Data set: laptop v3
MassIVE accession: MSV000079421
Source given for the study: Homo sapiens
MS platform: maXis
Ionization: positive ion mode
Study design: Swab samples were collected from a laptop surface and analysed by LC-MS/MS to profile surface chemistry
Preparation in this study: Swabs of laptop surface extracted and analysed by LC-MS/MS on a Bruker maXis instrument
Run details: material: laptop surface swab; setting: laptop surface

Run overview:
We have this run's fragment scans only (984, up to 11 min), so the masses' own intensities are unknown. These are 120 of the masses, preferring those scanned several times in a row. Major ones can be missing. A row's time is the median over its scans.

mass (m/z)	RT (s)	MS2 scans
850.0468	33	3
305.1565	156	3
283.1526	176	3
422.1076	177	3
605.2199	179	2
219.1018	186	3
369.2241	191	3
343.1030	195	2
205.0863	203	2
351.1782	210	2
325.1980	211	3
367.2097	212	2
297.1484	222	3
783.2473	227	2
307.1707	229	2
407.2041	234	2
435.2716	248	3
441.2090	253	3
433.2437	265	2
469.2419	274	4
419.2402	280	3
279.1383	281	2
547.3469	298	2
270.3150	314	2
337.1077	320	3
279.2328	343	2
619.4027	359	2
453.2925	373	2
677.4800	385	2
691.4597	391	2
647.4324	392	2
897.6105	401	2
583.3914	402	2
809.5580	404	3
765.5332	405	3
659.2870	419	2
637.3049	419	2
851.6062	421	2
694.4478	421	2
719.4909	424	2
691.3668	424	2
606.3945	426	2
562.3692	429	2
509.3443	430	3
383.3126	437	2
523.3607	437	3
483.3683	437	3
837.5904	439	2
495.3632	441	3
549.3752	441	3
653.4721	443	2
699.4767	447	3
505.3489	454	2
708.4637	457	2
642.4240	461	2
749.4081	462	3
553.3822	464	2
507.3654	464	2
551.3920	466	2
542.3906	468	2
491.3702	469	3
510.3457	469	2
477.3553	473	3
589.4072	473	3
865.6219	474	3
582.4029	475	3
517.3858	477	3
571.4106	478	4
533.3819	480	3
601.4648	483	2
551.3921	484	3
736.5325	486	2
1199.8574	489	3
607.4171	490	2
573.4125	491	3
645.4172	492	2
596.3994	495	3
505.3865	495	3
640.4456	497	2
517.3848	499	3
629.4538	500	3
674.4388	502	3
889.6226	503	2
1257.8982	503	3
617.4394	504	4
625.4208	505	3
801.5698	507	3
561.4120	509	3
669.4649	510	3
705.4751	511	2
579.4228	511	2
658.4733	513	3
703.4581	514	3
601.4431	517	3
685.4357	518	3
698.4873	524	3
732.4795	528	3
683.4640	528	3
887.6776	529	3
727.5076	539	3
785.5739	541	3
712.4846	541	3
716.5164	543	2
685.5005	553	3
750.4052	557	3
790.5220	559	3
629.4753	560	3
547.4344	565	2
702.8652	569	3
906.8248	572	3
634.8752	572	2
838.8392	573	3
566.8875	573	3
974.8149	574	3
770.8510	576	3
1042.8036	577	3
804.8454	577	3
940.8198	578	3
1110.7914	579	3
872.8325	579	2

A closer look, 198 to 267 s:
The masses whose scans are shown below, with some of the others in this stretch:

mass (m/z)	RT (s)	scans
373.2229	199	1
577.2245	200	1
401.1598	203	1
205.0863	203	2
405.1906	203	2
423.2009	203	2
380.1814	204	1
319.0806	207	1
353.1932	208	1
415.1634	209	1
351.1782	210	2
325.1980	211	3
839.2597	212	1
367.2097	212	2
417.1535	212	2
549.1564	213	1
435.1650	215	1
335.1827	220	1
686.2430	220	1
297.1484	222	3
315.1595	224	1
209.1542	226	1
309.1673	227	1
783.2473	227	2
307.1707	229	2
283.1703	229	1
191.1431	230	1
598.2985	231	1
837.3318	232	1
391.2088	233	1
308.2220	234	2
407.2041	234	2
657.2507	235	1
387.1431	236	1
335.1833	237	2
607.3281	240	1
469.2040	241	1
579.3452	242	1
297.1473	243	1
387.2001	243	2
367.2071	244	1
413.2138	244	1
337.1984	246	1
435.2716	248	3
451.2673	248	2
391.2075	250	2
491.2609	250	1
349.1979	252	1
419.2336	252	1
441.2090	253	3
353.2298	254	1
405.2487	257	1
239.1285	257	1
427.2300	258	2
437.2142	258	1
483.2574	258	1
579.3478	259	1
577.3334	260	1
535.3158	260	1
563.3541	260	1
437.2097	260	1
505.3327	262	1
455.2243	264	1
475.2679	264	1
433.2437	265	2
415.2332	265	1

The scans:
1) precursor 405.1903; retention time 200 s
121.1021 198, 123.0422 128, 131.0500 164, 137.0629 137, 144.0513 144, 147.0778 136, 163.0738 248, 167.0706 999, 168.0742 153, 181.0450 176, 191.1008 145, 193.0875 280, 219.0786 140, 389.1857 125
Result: Ion C22H29O7+, likely [M+H]+ of C22H28O7; structure open.

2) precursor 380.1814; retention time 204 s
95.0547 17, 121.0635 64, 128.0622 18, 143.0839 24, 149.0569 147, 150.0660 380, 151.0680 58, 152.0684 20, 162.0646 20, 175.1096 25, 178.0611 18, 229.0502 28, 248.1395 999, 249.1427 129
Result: Likely CCCCCC(=O)Cc1cnc2ccn(C3OC(CO)C(O)C3O)c(=O)n12 (C18H25N3O6, [M+H]+). Estimated probability 0.75. Likely class: Pyrimidine nucleosides.
Ranked candidates for C18H25N3O6 [M+H]+:
CCCCCC(=O)Cc1cnc2ccn(C3OC(CO)C(O)C3O)c(=O)n12: 0.75
other: 0.25

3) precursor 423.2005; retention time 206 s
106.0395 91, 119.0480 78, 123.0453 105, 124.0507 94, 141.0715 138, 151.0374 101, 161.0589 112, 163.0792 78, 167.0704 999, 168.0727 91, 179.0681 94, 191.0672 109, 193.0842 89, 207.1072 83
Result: Ion formula probably C22H31O8+. A better scan would help confirm this. Estimated probability 0.70.
Ranked candidates for C22H30O8 [M+H]+:
5,5'-Dimethoxysecoisolariciresinol, COc1cc(CC(CO)C(CO)Cc2cc(OC)c(O)c(OC)c2)cc(OC)c1O: 0.24
other: 0.76

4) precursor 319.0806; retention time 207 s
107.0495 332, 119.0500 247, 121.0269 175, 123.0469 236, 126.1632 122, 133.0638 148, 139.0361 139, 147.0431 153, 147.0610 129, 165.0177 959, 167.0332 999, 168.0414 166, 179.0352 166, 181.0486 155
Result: Ion formula C16H15O7+; adduct and structure open. Estimated probability 0.97.

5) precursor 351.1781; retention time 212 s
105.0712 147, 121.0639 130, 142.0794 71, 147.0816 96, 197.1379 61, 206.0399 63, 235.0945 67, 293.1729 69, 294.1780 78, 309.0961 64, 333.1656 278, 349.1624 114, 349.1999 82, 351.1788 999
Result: Ion formula probably C17H28NaO6+.

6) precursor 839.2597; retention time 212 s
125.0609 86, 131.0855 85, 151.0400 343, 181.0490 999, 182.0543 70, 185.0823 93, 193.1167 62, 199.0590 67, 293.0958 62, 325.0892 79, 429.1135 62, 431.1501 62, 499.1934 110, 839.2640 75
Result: Ion C38H47O21+, likely [M+H]+ of C38H46O21; structure open. A better scan would help confirm this. Estimated probability 0.83.

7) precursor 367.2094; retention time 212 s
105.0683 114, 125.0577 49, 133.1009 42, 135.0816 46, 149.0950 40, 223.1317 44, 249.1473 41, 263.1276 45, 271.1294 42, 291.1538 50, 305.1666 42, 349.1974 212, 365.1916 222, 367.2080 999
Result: Fragment formulas: 349.1974 C18H30NaO5+, 149.0950 C10H13O+, 133.1009 C10H13+, 125.0577 C5H10NaO2+. Ion formula probably C18H32NaO6+.

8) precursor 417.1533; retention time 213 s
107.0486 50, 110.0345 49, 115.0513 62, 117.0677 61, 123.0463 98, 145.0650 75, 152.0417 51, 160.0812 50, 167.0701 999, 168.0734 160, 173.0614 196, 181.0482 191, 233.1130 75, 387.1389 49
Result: Ion C22H25O8+, likely [M+H]+ of C22H24O8; structure open. A better scan would help confirm this. Estimated probability 0.77.
Ranked candidates for C22H24O8 [M+H]+:
COc1cc(C2OCC3C(c4cc(OC)c(O)c(OC)c4)OCC23)cc(C=O)c1O: 0.15
COc1cc(C2OCC3C(c4cc(OC)c5c(c4)OCO5)OCC23)cc(OC)c1O: 0.05
COc1cc(CC2C(=O)OCC2Cc2cc(OC)c3c(c2)OCO3)cc(OC)c1O: 0.04
other: 0.76

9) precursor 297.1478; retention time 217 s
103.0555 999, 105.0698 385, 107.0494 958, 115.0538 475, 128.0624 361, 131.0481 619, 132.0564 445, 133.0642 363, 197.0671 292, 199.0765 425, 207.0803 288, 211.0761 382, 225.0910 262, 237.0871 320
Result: Ion C19H21O3+, likely [M+H]+ of C19H20O3; structure open. Estimated probability 0.98.

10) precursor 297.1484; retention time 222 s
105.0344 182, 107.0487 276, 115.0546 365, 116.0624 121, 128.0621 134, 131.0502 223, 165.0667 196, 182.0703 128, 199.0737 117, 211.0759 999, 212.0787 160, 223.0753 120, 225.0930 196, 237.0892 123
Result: Peaks explained: 211.0759 C14H11O2+, 115.0546 C9H7+. Ion C19H21O3+, likely [M+H]+ of C19H20O3; structure open. Estimated probability 0.70.
Ranked candidates for C19H20O3 [M+H]+:
COc1ccc2c3c1OC1C(=O)C=CC4C(C2)C(C)CCC314: 0.14
1-hydroxy-9-methyl-2-pentylbenzo[c]chromen-6-one, CCCCCc1ccc2oc(=O)c3ccc(C)cc3c2c1O: 0.04
other: 0.82

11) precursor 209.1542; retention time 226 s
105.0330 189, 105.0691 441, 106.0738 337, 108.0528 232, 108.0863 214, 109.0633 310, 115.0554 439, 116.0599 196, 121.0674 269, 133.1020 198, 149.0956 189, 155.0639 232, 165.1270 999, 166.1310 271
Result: Assigned product ions: 165.1270 C11H17O+, 149.0956 C10H13O+, 133.1020 C10H13+, 105.0691 C8H9+, 105.0330 C7H5O+. Ion formula probably C13H21O2+. Much of the strong signal is not assigned to this ion.

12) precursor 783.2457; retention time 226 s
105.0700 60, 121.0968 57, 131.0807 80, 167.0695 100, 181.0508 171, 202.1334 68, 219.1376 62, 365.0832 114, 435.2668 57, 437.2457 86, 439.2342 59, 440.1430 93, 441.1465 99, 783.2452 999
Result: Ion C37H44NaO17+, likely [M+Na]+ of C37H44O17; structure open. Another ion of the same compound would help confirm this. Estimated probability 0.79.

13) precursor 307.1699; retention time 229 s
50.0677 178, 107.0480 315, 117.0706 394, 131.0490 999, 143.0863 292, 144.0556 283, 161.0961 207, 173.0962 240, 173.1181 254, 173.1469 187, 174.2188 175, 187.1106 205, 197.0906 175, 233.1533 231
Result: By mass alone: 173.1181 C9H17O3+, 143.0863 C11H11+, 117.0706 C9H9+.

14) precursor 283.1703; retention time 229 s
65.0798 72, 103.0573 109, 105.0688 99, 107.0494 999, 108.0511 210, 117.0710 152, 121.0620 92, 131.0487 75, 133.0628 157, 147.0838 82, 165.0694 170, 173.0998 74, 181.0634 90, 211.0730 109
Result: Ion formula probably C19H23O2+. Estimated probability 0.84.

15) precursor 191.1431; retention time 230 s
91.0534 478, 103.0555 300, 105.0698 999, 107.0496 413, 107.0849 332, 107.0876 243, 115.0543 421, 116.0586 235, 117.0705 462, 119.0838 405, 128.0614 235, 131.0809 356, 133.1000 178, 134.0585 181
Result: Peaks explained: 105.0698 C8H9+, 91.0534 C7H7+. Ion C13H19O+, likely [M+H]+ of C13H18O; structure open.

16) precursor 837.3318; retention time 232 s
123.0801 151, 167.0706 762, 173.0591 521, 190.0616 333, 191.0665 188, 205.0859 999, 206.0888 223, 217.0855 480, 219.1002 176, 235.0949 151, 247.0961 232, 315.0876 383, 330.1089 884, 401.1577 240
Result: Ion formula C44H53O16+; adduct and structure open. Estimated probability 1.00.

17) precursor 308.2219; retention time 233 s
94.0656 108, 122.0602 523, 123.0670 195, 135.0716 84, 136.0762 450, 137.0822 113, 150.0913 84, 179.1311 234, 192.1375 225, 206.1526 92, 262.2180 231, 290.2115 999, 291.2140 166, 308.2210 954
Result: Peaks explained: 290.2115 C18H28NO2+, 136.0762 C8H10NO+, 122.0602 C7H8NO+. Ion C18H30NO3+, likely [M+H]+ of C18H29NO3; structure open. Estimated probability 0.98. Likely class: Pyridines and derivatives.

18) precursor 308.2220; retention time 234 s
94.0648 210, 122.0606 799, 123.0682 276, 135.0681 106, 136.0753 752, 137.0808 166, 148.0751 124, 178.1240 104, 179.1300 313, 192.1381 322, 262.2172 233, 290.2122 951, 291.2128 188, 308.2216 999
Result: Peaks explained: 290.2122 C18H28NO2+, 262.2172 C17H28NO+, 192.1381 C12H18NO+, 136.0753 C8H10NO+, 122.0606 C7H8NO+, 94.0648 C6H8N+. Ion C18H30NO3+, likely [M+H]+ of C18H29NO3; structure open. Estimated probability 0.98. Likely class: Pyridines and derivatives.

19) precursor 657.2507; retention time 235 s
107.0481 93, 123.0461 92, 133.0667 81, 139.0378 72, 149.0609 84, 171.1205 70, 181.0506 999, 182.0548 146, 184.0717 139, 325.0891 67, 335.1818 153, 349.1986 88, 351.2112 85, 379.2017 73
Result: Ion formula probably C34H41O13+. A better scan would help confirm this. Estimated probability 0.76.

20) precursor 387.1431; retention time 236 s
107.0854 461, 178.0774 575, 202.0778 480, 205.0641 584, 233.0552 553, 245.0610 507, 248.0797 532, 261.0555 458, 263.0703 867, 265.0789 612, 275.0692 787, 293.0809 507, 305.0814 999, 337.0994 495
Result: Ion formula probably C21H23O7+. A better scan would help confirm this. Much of the strong signal is not assigned to this ion.

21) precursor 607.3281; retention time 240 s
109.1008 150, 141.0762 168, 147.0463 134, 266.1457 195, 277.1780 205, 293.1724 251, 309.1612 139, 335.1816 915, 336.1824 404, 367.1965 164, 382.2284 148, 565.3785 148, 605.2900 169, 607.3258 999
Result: By mass alone: 141.0762 C5H9N4O+, 109.1008 C8H13+.

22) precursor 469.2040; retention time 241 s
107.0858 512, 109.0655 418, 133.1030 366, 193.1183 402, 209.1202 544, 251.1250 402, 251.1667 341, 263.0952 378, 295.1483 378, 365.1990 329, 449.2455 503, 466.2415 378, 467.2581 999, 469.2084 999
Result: By mass alone: 109.0655 C7H9O+, 107.0858 C8H11+.

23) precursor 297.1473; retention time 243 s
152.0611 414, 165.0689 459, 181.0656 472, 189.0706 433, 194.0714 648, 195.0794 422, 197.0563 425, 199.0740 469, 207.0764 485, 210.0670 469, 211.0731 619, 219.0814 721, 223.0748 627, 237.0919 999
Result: Ion formula probably C19H21O3+. Estimated probability 0.79.

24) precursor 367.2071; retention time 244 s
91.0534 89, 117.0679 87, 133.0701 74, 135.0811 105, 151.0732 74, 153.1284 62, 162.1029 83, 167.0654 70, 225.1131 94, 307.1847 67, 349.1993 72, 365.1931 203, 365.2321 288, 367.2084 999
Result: Mass differences fit C2H4O2 to 307.1847. By mass alone: 135.0811 C9H11O+, 91.0534 C7H7+. Possible markers: 91.0534 (benzyl or tropylium).

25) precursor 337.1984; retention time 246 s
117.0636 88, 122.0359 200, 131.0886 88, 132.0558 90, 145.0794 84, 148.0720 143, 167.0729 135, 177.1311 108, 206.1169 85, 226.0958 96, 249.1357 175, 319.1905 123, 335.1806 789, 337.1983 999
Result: Not annotated.

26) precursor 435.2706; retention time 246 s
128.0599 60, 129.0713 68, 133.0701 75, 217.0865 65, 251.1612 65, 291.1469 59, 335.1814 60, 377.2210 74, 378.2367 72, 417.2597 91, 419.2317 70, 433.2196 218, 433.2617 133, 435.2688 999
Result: Mass differences fit H2O to 417.2597.

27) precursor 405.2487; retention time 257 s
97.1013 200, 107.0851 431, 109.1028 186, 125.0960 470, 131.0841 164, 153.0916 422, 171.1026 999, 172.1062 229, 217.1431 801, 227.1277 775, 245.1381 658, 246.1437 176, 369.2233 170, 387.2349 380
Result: Ion C20H37O8+, likely [M+H]+ of C20H36O8; structure open. Estimated probability 0.96.

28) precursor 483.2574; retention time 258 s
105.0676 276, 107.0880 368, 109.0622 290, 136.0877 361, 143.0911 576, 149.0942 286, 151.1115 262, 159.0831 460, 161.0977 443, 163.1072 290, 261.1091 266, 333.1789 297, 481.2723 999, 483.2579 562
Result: By mass alone: 163.1072 C6H15N2O3+.

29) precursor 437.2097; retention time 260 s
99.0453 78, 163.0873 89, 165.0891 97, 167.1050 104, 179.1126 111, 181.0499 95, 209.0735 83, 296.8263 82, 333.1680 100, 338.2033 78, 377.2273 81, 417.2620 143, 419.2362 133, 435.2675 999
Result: Unknown.

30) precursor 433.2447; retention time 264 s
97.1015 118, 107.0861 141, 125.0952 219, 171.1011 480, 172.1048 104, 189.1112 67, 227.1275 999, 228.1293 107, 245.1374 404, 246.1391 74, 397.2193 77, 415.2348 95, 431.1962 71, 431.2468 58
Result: Fragments: 245.1374 C12H21O5+, 227.1275 C12H19O4+, 171.1011 C9H15O3+, 125.0952 C8H13O+, 107.0861 C8H11+, 97.1015 C7H13+. Ion formula probably C21H37O9+.

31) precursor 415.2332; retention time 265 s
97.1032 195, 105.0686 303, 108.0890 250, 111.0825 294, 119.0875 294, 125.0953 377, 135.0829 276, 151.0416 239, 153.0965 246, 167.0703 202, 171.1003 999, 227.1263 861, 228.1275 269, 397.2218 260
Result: Ion formula probably C21H35O8+.

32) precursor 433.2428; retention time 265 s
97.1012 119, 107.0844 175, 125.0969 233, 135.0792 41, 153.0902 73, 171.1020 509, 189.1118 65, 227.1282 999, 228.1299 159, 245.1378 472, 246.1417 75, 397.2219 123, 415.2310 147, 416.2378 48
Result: Peaks explained: 227.1282 C12H19O4+, 171.1020 C9H15O3+. Ion formula probably C21H37O9+.

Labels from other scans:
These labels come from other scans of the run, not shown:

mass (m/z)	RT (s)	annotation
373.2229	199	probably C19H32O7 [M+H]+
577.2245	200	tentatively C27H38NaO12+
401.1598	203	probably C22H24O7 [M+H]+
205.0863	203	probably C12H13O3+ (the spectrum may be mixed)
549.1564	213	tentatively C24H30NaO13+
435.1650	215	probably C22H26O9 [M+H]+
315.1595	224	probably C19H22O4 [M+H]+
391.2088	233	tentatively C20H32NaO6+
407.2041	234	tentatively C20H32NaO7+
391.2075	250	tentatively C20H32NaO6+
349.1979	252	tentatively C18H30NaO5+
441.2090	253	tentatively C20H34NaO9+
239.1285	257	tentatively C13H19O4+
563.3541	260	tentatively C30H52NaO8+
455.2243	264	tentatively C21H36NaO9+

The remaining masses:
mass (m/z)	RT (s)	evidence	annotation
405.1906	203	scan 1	probably C22H28O7 [M+H]+
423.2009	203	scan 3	tentatively C22H31O8+
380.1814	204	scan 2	likely CCCCCC(=O)Cc1cnc2ccn(C3OC(CO)C(O)C3O)c(=O)n12, C18H25N3O6 [M+H]+
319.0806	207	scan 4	C16H15O7+
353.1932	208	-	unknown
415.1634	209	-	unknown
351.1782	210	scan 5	tentatively C17H28NaO6+
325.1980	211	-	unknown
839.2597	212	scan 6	probably C38H46O21 [M+H]+
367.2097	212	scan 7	tentatively C18H32NaO6+
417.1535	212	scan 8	probably C22H24O8 [M+H]+
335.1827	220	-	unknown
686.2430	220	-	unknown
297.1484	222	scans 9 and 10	probably C19H20O3 [M+H]+
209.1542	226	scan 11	tentatively C13H21O2+ (the spectrum may be mixed)
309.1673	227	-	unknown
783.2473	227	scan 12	probably C37H44O17 [M+Na]+
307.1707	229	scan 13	unknown
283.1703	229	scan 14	tentatively C19H23O2+
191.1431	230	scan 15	probably C13H18O [M+H]+
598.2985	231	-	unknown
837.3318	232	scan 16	C44H53O16+
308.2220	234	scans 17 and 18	probably C18H29NO3 [M+H]+
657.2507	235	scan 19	tentatively C34H41O13+
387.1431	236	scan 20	tentatively C21H23O7+ (the spectrum may be mixed)
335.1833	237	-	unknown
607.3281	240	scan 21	unknown
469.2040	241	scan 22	unknown
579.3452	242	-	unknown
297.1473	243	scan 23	tentatively C19H21O3+
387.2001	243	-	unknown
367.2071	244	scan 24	unknown
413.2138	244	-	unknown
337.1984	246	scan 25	unknown
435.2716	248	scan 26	unknown
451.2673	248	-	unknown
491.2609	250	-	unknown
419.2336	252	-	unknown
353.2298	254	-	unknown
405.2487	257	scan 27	probably C20H36O8 [M+H]+
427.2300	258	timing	probably [M+Na]+ of the molecule that gives 405.2487 (C20H36O8)
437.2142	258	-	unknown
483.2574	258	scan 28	unknown
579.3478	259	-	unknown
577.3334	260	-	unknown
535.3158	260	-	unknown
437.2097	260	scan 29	unknown
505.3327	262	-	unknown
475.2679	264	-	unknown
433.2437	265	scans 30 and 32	tentatively C21H37O9+
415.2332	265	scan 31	tentatively C21H35O8+

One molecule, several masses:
- At 257 s, 2 masses probably come from one molecule, C20H36O8: 405.2487 [M+H]+ and 427.2300 [M+Na]+.